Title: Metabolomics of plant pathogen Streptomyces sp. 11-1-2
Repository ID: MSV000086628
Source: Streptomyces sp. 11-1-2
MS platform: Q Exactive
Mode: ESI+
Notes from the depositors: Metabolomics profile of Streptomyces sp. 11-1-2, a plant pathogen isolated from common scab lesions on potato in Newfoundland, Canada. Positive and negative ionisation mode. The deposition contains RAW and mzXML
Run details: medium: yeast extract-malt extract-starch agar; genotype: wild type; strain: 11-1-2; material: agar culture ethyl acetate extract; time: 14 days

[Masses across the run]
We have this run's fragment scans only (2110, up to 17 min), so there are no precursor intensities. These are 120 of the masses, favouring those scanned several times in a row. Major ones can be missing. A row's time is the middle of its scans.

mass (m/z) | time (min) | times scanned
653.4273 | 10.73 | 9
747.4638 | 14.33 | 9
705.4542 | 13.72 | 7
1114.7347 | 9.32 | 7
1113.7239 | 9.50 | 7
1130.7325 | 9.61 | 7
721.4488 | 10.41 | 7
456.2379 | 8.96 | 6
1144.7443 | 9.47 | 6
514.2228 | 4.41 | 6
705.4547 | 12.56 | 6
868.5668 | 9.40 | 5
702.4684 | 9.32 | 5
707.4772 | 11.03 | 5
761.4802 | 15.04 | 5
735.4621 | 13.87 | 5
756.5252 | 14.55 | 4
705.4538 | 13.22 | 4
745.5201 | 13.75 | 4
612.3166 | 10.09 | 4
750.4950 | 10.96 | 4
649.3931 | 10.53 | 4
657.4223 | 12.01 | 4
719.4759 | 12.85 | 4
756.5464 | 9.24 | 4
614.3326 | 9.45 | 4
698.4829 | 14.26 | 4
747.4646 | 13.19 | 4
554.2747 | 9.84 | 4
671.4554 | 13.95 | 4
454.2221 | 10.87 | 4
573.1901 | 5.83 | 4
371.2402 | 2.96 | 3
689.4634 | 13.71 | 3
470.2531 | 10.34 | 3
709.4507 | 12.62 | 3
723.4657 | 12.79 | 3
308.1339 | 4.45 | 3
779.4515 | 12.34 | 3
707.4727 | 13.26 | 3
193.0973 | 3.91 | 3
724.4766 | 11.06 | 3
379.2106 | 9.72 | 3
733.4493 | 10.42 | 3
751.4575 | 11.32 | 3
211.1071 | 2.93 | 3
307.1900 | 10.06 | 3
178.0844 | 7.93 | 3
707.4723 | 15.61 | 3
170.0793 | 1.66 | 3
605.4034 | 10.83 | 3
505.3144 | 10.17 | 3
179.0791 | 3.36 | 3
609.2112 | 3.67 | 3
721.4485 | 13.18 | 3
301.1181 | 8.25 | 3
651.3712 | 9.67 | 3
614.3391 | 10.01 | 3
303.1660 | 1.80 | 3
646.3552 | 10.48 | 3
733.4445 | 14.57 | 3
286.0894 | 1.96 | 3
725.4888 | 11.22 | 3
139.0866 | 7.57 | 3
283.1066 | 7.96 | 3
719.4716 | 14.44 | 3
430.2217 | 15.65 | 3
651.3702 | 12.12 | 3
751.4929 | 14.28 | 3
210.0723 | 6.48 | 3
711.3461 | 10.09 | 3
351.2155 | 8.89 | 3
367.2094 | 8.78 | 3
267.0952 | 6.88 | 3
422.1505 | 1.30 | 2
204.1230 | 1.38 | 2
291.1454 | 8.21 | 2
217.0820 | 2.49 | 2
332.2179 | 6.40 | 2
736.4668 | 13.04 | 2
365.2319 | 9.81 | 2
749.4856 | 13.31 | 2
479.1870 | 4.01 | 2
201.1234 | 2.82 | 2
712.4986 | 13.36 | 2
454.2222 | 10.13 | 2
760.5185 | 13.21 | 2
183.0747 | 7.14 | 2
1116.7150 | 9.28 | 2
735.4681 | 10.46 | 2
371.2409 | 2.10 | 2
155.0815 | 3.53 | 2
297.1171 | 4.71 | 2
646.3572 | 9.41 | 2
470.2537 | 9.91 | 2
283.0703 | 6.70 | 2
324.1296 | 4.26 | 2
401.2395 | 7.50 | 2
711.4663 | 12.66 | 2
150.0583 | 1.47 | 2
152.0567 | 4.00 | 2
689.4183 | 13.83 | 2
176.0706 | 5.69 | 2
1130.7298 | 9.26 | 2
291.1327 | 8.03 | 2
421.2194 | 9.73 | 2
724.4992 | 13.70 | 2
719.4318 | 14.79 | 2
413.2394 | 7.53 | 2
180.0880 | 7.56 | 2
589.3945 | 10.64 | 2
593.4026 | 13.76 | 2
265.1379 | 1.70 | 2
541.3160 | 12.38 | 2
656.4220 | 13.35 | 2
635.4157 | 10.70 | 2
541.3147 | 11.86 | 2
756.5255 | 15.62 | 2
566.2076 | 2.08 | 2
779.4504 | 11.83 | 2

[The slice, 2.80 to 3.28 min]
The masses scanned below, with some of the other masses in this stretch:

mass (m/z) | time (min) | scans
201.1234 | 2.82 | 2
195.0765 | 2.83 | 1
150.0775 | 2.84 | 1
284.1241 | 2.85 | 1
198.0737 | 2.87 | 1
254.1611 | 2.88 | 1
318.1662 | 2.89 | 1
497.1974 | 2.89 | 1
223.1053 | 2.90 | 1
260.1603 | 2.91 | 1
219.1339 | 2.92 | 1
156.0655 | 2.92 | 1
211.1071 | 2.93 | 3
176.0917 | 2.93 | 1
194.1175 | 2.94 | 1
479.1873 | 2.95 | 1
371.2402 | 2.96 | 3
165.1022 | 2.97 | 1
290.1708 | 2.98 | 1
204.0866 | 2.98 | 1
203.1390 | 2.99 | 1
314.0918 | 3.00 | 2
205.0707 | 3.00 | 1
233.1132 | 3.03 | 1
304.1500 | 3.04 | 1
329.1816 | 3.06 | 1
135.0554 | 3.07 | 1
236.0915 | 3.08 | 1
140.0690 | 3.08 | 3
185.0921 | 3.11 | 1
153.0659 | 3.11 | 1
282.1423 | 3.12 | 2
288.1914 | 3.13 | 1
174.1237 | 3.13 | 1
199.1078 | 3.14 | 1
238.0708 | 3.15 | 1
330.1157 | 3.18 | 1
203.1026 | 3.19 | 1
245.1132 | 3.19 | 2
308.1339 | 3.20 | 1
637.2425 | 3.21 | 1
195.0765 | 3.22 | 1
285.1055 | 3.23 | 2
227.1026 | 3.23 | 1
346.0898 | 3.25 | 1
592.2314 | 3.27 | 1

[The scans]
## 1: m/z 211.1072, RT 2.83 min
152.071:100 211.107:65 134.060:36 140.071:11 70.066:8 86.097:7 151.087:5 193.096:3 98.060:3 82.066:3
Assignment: [M+H]+ of C10H14N2O3; best candidate, uncertain: CC(=O)NCc1c(CO)cnc(C)c1O. Estimated probability 0.61.
Peak formulas, by exact mass:
  m/z 211.107 precursor
  m/z 152.071 C8H10NO2+
  m/z 151.087 C8H11N2O+
  m/z 140.071 C7H10NO2+
  m/z 134.060 C8H8NO+
  m/z 86.097 C5H12N+
  m/z 70.066 C4H8N+
Possible structures for C10H14N2O3 [M+H]+ (probability):
  CC(=O)NCc1c(CO)cnc(C)c1O, p=0.61
  CC(=O)NCc1c(C)cc(C)n(O)c1=O, p=0.04
  something else, p=0.35

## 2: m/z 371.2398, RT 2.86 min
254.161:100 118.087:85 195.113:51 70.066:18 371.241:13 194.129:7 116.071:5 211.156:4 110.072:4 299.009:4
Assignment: [M+H]+ of C16H30N6O4; a weak lead is Arg-Val-Pro, CC(C)C(NC(=O)C(N)CCCN=C(N)N)C(=O)N1CCCC1C(=O)O or something close to it. Estimated probability 0.64. Class: Carboxylic acids and derivatives. A better scan would help confirm this.
Peak formulas, by exact mass:
  m/z 371.241 precursor
  m/z 254.161 C11H20N5O2+
  m/z 211.156 C10H19N4O+
  m/z 195.113 C10H15N2O2+
  m/z 194.129 C10H16N3O+
  m/z 118.087 C5H12NO2+
  m/z 116.071 C5H10NO2+
  m/z 110.072 C5H8N3+
  m/z 70.066 C4H8N+

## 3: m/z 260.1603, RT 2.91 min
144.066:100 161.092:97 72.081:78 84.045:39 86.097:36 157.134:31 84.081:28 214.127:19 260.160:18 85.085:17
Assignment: C11H22N3O4+; most likely C11H21N3O4 as [M+H]+. No structure assigned. Estimated probability 0.98.
Peak formulas, by exact mass:
  m/z 260.160 precursor
  m/z 161.092 C6H13N2O3+
  m/z 157.134 C8H17N2O+
  m/z 144.066 C6H10NO3+
  m/z 86.097 C5H12N+
  m/z 84.081 C5H10N+
  m/z 84.045 C4H6NO+
  m/z 72.081 C4H10N+
Possible structures for C11H21N3O4 [M+H]+ (probability):
  COC(=O)C(CCC(N)=O)NC(=O)C(N)C(C)C (in silico), p=0.14
  something else, p=0.86

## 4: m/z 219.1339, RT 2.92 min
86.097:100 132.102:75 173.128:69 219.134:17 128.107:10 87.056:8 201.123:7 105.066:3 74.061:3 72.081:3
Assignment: Formula C9H18N2O4, ion [M+H]+. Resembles Serylleucine (CC(C)CC(NC(=O)C(N)CO)C(=O)O) but not peak for peak; possibly an isomer.
Peak formulas, by exact mass:
  m/z 219.134 precursor
  m/z 201.123 C9H17N2O3+
  m/z 173.128 C8H17N2O2+
  m/z 132.102 C6H14NO2+
  m/z 87.056 C3H7N2O+
  m/z 86.097 C5H12N+

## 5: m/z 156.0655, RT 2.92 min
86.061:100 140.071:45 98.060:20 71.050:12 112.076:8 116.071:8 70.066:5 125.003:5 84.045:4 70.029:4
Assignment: The ion is C7H10NO3+. Estimated probability 1.00.
Peak formulas, by exact mass:
  m/z 112.076 C6H10NO+
  m/z 98.060 C5H8NO+
  m/z 86.061 C4H8NO+
  m/z 84.045 C4H6NO+
  m/z 71.050 C4H7O+
  m/z 70.066 C4H8N+
  m/z 70.029 C3H4NO+

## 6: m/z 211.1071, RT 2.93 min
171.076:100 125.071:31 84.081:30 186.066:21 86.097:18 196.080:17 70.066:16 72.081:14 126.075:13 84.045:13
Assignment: Tentative composition C10H15N2O3+. A better scan would help confirm this. Estimated probability 0.90.
Peak formulas, by exact mass:
  m/z 171.076 C7H11N2O3+
  m/z 125.071 C6H9N2O+
  m/z 86.097 C5H12N+
  m/z 84.081 C5H10N+
  m/z 84.045 C4H6NO+
  m/z 72.081 C4H10N+
  m/z 70.066 C4H8N+

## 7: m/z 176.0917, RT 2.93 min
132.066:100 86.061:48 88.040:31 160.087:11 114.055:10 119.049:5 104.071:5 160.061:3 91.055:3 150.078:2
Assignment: C7H14NO4+; most likely C7H13NO4 as [M+H]+. No structure assigned. Estimated probability 0.91.
Peak formulas, by exact mass:
  m/z 132.066 C5H10NO3+
  m/z 114.055 C5H8NO2+
  m/z 104.071 C4H10NO2+
  m/z 88.040 C3H6NO2+
  m/z 86.061 C4H8NO+

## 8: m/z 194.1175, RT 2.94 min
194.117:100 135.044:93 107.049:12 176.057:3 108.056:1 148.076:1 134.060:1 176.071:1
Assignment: [M]+ of C11H16NO2; a weak lead is (4-carboxyphenyl)methyl-trimethylazanium, C[N+](C)(C)Cc1ccc(C(=O)O)cc1 or something close to it. Estimated probability 0.52.
Peak formulas, by exact mass:
  m/z 194.117 precursor
  m/z 135.044 C8H7O2+
  m/z 107.049 C7H7O+
Possible structures for C11H16NO2 [M]+ (probability):
  (4-carboxyphenyl)methyl-trimethylazanium, C[N+](C)(C)Cc1ccc(C(=O)O)cc1, p=0.34
  (3-carboxyphenyl)methyl-trimethylazanium, C[N+](C)(C)Cc1cccc(C(=O)O)c1, p=0.06
  something else, p=0.60

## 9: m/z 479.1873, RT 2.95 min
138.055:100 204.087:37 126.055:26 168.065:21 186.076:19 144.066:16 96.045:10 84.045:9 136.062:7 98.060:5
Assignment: [M+H-H2O]+ of C19H32N2O13; probably (NAG)(NAM)-None, CC(=O)NC1C(OC2C(CO)OC(O)C(NC(C)=O)C2OC(C)C(=O)O)OC(CO)C(O)C1O or a near isomer. Estimated probability 0.82.
Peak formulas, by exact mass:
  m/z 204.087 C8H14NO5+
  m/z 186.076 C8H12NO4+
  m/z 168.065 C8H10NO3+
  m/z 144.066 C6H10NO3+
  m/z 138.055 C7H8NO2+
  m/z 126.055 C6H8NO2+
  m/z 98.060 C5H8NO+
  m/z 96.045 C5H6NO+
  m/z 84.045 C4H6NO+
Possible structures (probability):
  (NAG)(NAM)-None, CC(=O)NC1C(OC2C(CO)OC(O)C(NC(C)=O)C2OC(C)C(=O)O)OC(CO)C(O)C1O as [M+H-H2O]+, p=0.24
  (NAG)(anNAM)-None, CC(=O)NC1C(OC2C3COC(O3)C(NC(C)=O)C2OC(C)C(=O)O)OC(CO)C(O)C1O as [M+H]+, p=0.07
  beta-MurNAc-(1->4)-GlcpNAc, CC(=O)NC1C(O)OC(CO)C(OC2OC(CO)C(O)C(OC(C)C(=O)O)C2NC(C)=O)C1O as [M+H-H2O]+, p=0.07
  CC(=O)NC1C(OC(=O)C(C)OC2C(O)C(CO)OC(O)C2NC(C)=O)OC(CO)C(O)C1O as [M+H-H2O]+, p=0.03
  something else, p=0.59

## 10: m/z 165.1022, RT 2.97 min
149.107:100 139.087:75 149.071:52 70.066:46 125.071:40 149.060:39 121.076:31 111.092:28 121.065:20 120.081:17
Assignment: Tentative composition C9H13N2O+. Estimated probability 0.78.
Peak formulas, by exact mass:
  m/z 149.071 C8H9N2O+
  m/z 139.087 C7H11N2O+
  m/z 125.071 C6H9N2O+
  m/z 121.076 C7H9N2+
  m/z 121.065 C8H9O+
  m/z 120.081 C8H10N+
  m/z 111.092 C6H11N2+
  m/z 70.066 C4H8N+

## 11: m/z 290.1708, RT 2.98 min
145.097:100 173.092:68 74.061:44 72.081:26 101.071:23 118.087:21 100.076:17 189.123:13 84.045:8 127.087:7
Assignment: [M+H]+ of C12H23N3O5; a weak lead is Thr-Ala-Val, CC(NC(=O)C(N)C(C)O)C(=O)NC(C(=O)O)C(C)C or something close to it. Estimated probability 0.51.
Peak formulas, by exact mass:
  m/z 189.123 C8H17N2O3+
  m/z 173.092 C7H13N2O3+
  m/z 145.097 C6H13N2O2+
  m/z 127.087 C6H11N2O+
  m/z 118.087 C5H12NO2+
  m/z 101.071 C4H9N2O+
  m/z 100.076 C5H10NO+
  m/z 84.045 C4H6NO+
  m/z 74.061 C3H8NO+
  m/z 72.081 C4H10N+

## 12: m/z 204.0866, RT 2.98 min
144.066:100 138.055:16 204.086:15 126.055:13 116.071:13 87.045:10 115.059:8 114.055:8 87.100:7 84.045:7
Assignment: The ion is C8H14NO5+. Estimated probability 1.00.
Peak formulas, by exact mass:
  m/z 204.086 precursor
  m/z 144.066 C6H10NO3+
  m/z 138.055 C7H8NO2+
  m/z 126.055 C6H8NO2+
  m/z 116.071 C5H10NO2+
  m/z 114.055 C5H8NO2+
  m/z 87.045 C4H7O2+
  m/z 84.045 C4H6NO+

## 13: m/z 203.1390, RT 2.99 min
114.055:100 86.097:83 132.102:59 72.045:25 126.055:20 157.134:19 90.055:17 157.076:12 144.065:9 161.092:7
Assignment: C9H19N2O3+; most likely C9H18N2O3 as [M+H]+. No structure assigned. Estimated probability 0.87.
Peak formulas, by exact mass:
  m/z 161.092 C6H13N2O3+
  m/z 157.134 C8H17N2O+
  m/z 144.065 C6H10NO3+
  m/z 132.102 C6H14NO2+
  m/z 126.055 C6H8NO2+
  m/z 114.055 C5H8NO2+
  m/z 90.055 C3H8NO2+
  m/z 86.097 C5H12N+
  m/z 72.045 C3H6NO+

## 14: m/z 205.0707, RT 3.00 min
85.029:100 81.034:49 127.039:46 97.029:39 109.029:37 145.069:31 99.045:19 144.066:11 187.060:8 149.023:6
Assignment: The ion is C8H13O6+. Estimated probability 1.00.
Peak formulas, by exact mass:
  m/z 187.060 C8H11O5+
  m/z 127.039 C6H7O3+
  m/z 109.029 C6H5O2+
  m/z 99.045 C5H7O2+
  m/z 97.029 C5H5O2+
  m/z 85.029 C4H5O2+
  m/z 81.034 C5H5O+

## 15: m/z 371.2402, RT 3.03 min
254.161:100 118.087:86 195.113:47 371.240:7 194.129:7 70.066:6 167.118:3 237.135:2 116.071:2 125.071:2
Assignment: [M+H]+ of C16H30N6O4; a weak lead is Arg-Val-Pro, CC(C)C(NC(=O)C(N)CCCN=C(N)N)C(=O)N1CCCC1C(=O)O or something close to it. Estimated probability 0.61. Class: Carboxylic acids and derivatives. A better scan would help confirm this.
Peak formulas, by exact mass:
  m/z 371.240 precursor
  m/z 254.161 C11H20N5O2+
  m/z 195.113 C10H15N2O2+
  m/z 194.129 C10H16N3O+
  m/z 118.087 C5H12NO2+
  m/z 70.066 C4H8N+

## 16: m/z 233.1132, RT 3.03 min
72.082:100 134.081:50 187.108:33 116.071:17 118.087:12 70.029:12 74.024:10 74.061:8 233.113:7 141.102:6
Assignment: C9H17N2O5+; most likely C9H16N2O5 as [M+H]+. No structure assigned. Estimated probability 0.98.
Peak formulas, by exact mass:
  m/z 233.113 precursor
  m/z 187.108 C8H15N2O3+
  m/z 141.102 C7H13N2O+
  m/z 134.081 C5H12NO3+
  m/z 118.087 C5H12NO2+
  m/z 116.071 C5H10NO2+
  m/z 74.061 C3H8NO+
  m/z 74.024 C2H4NO2+
  m/z 72.082 C4H10N+
  m/z 70.029 C3H4NO+
Possible structures for C9H16N2O5 [M+H]+ (probability):
  CC(C)C(NC(=O)CC(N)C(=O)O)C(=O)O, p=0.15
  Aspartyl-Valine, CC(C)C(NC(=O)C(N)CC(=O)O)C(=O)O, p=0.06
  something else, p=0.79

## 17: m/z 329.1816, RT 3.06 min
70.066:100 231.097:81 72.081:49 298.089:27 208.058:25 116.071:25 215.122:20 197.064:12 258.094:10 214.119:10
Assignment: Small ions: 116.071 C5H10NO2+. Formula: undetermined. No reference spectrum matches.

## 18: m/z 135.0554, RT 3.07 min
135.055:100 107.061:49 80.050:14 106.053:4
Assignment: C7H7N2O+; most likely C7H6N2O as [M+H]+. No structure assigned. Estimated probability 0.78.
Peak formulas, by exact mass:
  m/z 135.055 precursor
  m/z 107.061 C6H7N2+
  m/z 80.050 C5H6N+

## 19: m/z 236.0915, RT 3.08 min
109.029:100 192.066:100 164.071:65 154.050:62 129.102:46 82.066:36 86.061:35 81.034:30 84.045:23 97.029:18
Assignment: C12H14NO4+; most likely C12H13NO4 as [M+H]+. No structure assigned. Estimated probability 0.81.
Peak formulas, by exact mass:
  m/z 192.066 C10H10NO3+
  m/z 164.071 C9H10NO2+
  m/z 154.050 C7H8NO3+
  m/z 109.029 C6H5O2+
  m/z 97.029 C5H5O2+
  m/z 86.061 C4H8NO+
  m/z 84.045 C4H6NO+
  m/z 82.066 C5H8N+
  m/z 81.034 C5H5O+

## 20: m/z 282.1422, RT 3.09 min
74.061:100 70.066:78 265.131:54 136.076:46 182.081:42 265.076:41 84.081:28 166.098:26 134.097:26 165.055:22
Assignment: Small ions: 84.081 C5H10N+. Often a marker: 84.081 (lysine or pipecolate immonium); isomers are possible. Formula: undetermined. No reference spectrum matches.

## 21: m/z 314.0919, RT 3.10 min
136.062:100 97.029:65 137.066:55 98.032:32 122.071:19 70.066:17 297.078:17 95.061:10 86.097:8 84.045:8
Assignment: [M+H]+ of C11H15N5O4S; a weak lead is 5'-Deoxy-5'-(methylsulfinyl)adenosine, C[S+]([O-])CC1OC(n2cnc3c(N)ncnc32)C(O)C1O or something close to it. Estimated probability 0.69. Class: 5'-deoxyribonucleosides.
Peak formulas, by exact mass:
  m/z 136.062 C5H6N5+
  m/z 122.071 C6H8N3+
  m/z 97.029 C5H5O2+
  m/z 95.061 C5H7N2+
  m/z 86.097 C5H12N+
  m/z 84.045 C4H6NO+
  m/z 70.066 C4H8N+
Possible structures for C11H15N5O4S [M+H]+ (probability):
  5'-Deoxy-5'-(methylsulfinyl)adenosine, C[S+]([O-])CC1OC(n2cnc3c(N)ncnc32)C(O)C1O, p=0.35
  something else, p=0.65

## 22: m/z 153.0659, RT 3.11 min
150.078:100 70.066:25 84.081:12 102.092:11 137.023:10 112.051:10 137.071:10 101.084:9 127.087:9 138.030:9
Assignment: Tentative composition C7H9N2O2+. Some main peaks are unassigned, so the spectrum may be mixed.

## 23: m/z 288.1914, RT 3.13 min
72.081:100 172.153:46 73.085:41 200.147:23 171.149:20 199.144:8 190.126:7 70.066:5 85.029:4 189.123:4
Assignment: Tentative composition C13H26N3O4+. This spectrum alone may not be enough to confirm it. Estimated probability 0.72.
Peak formulas, by exact mass:
  m/z 199.144 C10H19N2O2+
  m/z 171.149 C9H19N2O+
  m/z 72.081 C4H10N+
  m/z 70.066 C4H8N+
Possible structures for C13H25N3O4 [M+H]+ (probability):
  COC(=O)C(CC(C)C)NC(=O)C(C)NC(=O)C(C)N (in silico), p=0.08
  CCC(C)C(NC(=O)C(C)NC(=O)C(C)N)C(=O)OC (in silico), p=0.03
  something else, p=0.89

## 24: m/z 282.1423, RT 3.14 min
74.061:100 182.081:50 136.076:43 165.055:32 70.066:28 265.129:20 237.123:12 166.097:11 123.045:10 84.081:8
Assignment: Small ions: 84.081 C5H10N+. Formula: undetermined. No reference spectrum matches.

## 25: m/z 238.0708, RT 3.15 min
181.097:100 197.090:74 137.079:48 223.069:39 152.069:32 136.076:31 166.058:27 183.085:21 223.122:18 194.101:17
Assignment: The ion is C11H12NO5+. A better scan would help confirm this. Some main peaks are unassigned, so the spectrum may be mixed.

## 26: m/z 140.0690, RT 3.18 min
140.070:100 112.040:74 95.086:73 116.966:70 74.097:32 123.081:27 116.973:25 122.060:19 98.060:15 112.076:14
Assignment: Small ions: 122.060 C7H8NO+, 112.076 C6H10NO+, 112.040 C5H6NO2+, 98.060 C5H8NO+. Formula: undetermined. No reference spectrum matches.

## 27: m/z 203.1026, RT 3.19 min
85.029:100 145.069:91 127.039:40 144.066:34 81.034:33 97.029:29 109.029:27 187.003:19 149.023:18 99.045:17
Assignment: Tentative composition C8H15N2O4+. Estimated probability 0.89.
Peak formulas, by exact mass:
  m/z 144.066 C6H10NO3+
  m/z 127.039 C6H7O3+
  m/z 109.029 C6H5O2+
  m/z 99.045 C5H7O2+
  m/z 97.029 C5H5O2+
  m/z 85.029 C4H5O2+
  m/z 81.034 C5H5O+

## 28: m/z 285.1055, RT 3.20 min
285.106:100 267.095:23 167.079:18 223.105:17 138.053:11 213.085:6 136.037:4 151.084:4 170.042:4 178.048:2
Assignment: C10H18N2NaO6+; most likely C10H18N2O6 as [M+Na]+. No structure assigned. Estimated probability 0.89.
Peak formulas, by exact mass:
  m/z 285.106 precursor
  m/z 267.095 C10H16N2NaO5+
  m/z 223.105 C9H16N2NaO3+
  m/z 213.085 C7H14N2NaO4+
  m/z 178.048 C7H9NNaO3+
  m/z 170.042 C5H9NNaO4+
  m/z 167.079 C6H12N2NaO2+
  m/z 151.084 C6H12N2NaO+
  m/z 138.053 C5H9NNaO2+
  m/z 136.037 C5H7NNaO2+

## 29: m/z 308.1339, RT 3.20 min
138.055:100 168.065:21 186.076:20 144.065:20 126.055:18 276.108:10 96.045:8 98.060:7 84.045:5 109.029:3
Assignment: [M+H]+ of C12H21NO8; a weak lead is COC1OC(CO)C(O)C(OC(C)C(=O)O)C1NC(C)=O or something close to it. Estimated probability 0.52.
Peak formulas, by exact mass:
  m/z 276.108 C11H18NO7+
  m/z 186.076 C8H12NO4+
  m/z 168.065 C8H10NO3+
  m/z 144.065 C6H10NO3+
  m/z 138.055 C7H8NO2+
  m/z 126.055 C6H8NO2+
  m/z 98.060 C5H8NO+
  m/z 96.045 C5H6NO+
  m/z 84.045 C4H6NO+
Possible structures for C12H21NO8 [M+H]+ (probability):
  COC1OC(CO)C(O)C(OC(C)C(=O)O)C1NC(C)=O, p=0.44
  something else, p=0.56

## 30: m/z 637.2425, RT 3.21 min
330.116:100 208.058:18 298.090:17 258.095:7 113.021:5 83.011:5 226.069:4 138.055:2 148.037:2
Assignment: Elutes with scan 29, and the two masses fit one molecule, C12H21NO8, as [M+H]+ there and [2M+Na]+ here. That would make the ion C24H42N2NaO16+.
Peak formulas, by exact mass:
  m/z 330.116 C12H21NNaO8+
  m/z 298.090 C11H17NNaO7+
  m/z 258.095 C9H17NNaO6+
  m/z 208.058 C8H11NNaO4+
  m/z 113.021 C3H6NaO3+
  m/z 83.011 C2H4NaO2+

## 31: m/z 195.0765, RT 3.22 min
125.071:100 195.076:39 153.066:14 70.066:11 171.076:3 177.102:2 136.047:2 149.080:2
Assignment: The ion is C9H11N2O3+. Estimated probability 1.00.
Peak formulas, by exact mass:
  m/z 195.076 precursor
  m/z 153.066 C7H9N2O2+
  m/z 125.071 C6H9N2O+
  m/z 70.066 C4H8N+

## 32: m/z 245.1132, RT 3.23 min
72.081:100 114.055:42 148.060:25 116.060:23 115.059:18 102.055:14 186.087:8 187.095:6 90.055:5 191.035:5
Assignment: Tentative composition C10H17N2O5+. Estimated probability 0.59.
Peak formulas, by exact mass:
  m/z 148.060 C5H10NO4+
  m/z 114.055 C5H8NO2+
  m/z 102.055 C4H8NO2+
  m/z 90.055 C3H8NO2+
  m/z 72.081 C4H10N+
Possible structures for C10H16N2O5 [M+H]+ (probability):
  Prolylglutamic acid, O=C(O)CCC(NC(=O)C1CCCN1)C(=O)O, p=0.10
  something else, p=0.90

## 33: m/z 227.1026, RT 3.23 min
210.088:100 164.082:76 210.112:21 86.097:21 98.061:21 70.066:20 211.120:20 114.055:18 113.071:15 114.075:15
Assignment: Tentative composition C10H15N2O4+. Another ion of the same compound would help confirm this.

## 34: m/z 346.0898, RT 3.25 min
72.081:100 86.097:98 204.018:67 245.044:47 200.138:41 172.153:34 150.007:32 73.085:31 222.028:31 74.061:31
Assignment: Elutes with scan 29, and together they fit one molecule, C12H21NO8, as [M+H]+ there and [M+K]+ here. That would make the ion C12H21KNO8+.

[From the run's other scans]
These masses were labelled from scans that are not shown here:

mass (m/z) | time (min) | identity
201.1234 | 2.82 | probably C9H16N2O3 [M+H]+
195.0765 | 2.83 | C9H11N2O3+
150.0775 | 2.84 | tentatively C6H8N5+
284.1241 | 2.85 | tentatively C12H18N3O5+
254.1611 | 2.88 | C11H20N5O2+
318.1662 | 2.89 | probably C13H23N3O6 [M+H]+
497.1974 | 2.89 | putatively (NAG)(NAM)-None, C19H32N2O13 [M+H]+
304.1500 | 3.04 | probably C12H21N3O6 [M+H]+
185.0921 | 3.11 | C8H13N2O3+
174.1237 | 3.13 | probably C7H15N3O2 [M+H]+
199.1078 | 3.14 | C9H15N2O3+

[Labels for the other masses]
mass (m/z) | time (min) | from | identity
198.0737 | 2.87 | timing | probably [M+Na]+ of the molecule that gives 176.0917 (C7H13NO4)
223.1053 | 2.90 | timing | probably [M+Na]+ of the molecule that gives 201.1234 (C9H16N2O3)
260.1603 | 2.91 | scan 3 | probably C11H21N3O4 [M+H]+
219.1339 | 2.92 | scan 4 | tentatively Serylleucine or an isomer, C9H18N2O4 [M+H]+
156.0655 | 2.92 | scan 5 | C7H10NO3+
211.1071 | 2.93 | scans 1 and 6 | tentatively CC(=O)NCc1c(CO)cnc(C)c1O, C10H14N2O3 [M+H]+
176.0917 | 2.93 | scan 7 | probably C7H13NO4 [M+H]+
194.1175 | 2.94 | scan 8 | tentatively (4-carboxyphenyl)methyl-trimethylazanium or an isomer, C11H16NO2 [M]+, usually a lab contaminant
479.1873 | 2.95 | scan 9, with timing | probably [M+H-H2O]+ of the molecule that gives 497.1974 (putatively (NAG)(NAM)-None)
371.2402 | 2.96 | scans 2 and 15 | tentatively Arg-Val-Pro or an isomer, C16H30N6O4 [M+H]+
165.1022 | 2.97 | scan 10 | tentatively C9H13N2O+
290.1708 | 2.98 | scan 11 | tentatively Thr-Ala-Val or an isomer, C12H23N3O5 [M+H]+
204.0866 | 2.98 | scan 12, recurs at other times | C8H14NO5+ (perhaps background, or a peak's tail)
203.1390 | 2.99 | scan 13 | probably C9H18N2O3 [M+H]+
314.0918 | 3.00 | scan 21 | tentatively 5'-Deoxy-5'-(methylsulfinyl)adenosine or an isomer, C11H15N5O4S [M+H]+
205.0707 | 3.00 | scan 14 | C8H13O6+
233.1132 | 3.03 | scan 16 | probably C9H16N2O5 [M+H]+
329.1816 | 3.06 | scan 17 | unknown
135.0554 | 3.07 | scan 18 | probably C7H6N2O [M+H]+
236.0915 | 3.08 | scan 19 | probably C12H13NO4 [M+H]+
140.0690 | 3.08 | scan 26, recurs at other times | unknown (perhaps background, or a peak's tail)
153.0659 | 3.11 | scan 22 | tentatively C7H9N2O2+ (the spectrum may be mixed)
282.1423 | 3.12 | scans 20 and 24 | unknown
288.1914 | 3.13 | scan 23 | tentatively C13H26N3O4+
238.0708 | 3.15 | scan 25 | probably C11H12NO5+ (the spectrum may be mixed)
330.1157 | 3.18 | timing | probably [M+Na]+ of the molecule that gives 308.1339 (tentatively COC1OC(CO)C(O)C(OC(C)C(=O)O)C1NC(C)=O or an isomer)
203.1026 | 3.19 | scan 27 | tentatively C8H15N2O4+
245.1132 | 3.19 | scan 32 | tentatively C10H17N2O5+
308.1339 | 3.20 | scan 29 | tentatively COC1OC(CO)C(O)C(OC(C)C(=O)O)C1NC(C)=O or an isomer, C12H21NO8 [M+H]+
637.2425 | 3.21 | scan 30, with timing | probably [2M+Na]+ of the molecule that gives 308.1339 (tentatively COC1OC(CO)C(O)C(OC(C)C(=O)O)C1NC(C)=O or an isomer)
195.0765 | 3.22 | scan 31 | C9H11N2O3+
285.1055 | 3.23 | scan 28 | probably C10H18N2O6 [M+Na]+
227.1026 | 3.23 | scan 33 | tentatively C10H15N2O4+
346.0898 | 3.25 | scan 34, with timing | probably [M+K]+ of the molecule that gives 308.1339 (tentatively COC1OC(CO)C(O)C(OC(C)C(=O)O)C1NC(C)=O or an isomer)
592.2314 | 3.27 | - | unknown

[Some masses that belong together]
- At 2.82 min, 2 masses probably come from one molecule, C9H16N2O3: 201.1234 [M+H]+ and 223.1053 [M+Na]+.
- At 2.89 min, 2 masses probably come from one molecule, putatively (NAG)(NAM)-None (C19H32N2O13): 497.1974 [M+H]+ and 479.1873 [M+H-H2O]+.
- At 2.93 min, 2 masses probably come from one molecule, C7H13NO4: 176.0917 [M+H]+ and 198.0737 [M+Na]+.
- At 3.20 min, 4 masses probably come from one molecule, tentatively COC1OC(CO)C(O)C(OC(C)C(=O)O)C1NC(C)=O or an isomer (C12H21NO8): 308.1339 [M+H]+, 330.1157 [M+Na]+, 346.0898 [M+K]+ and 637.2425 [2M+Na]+.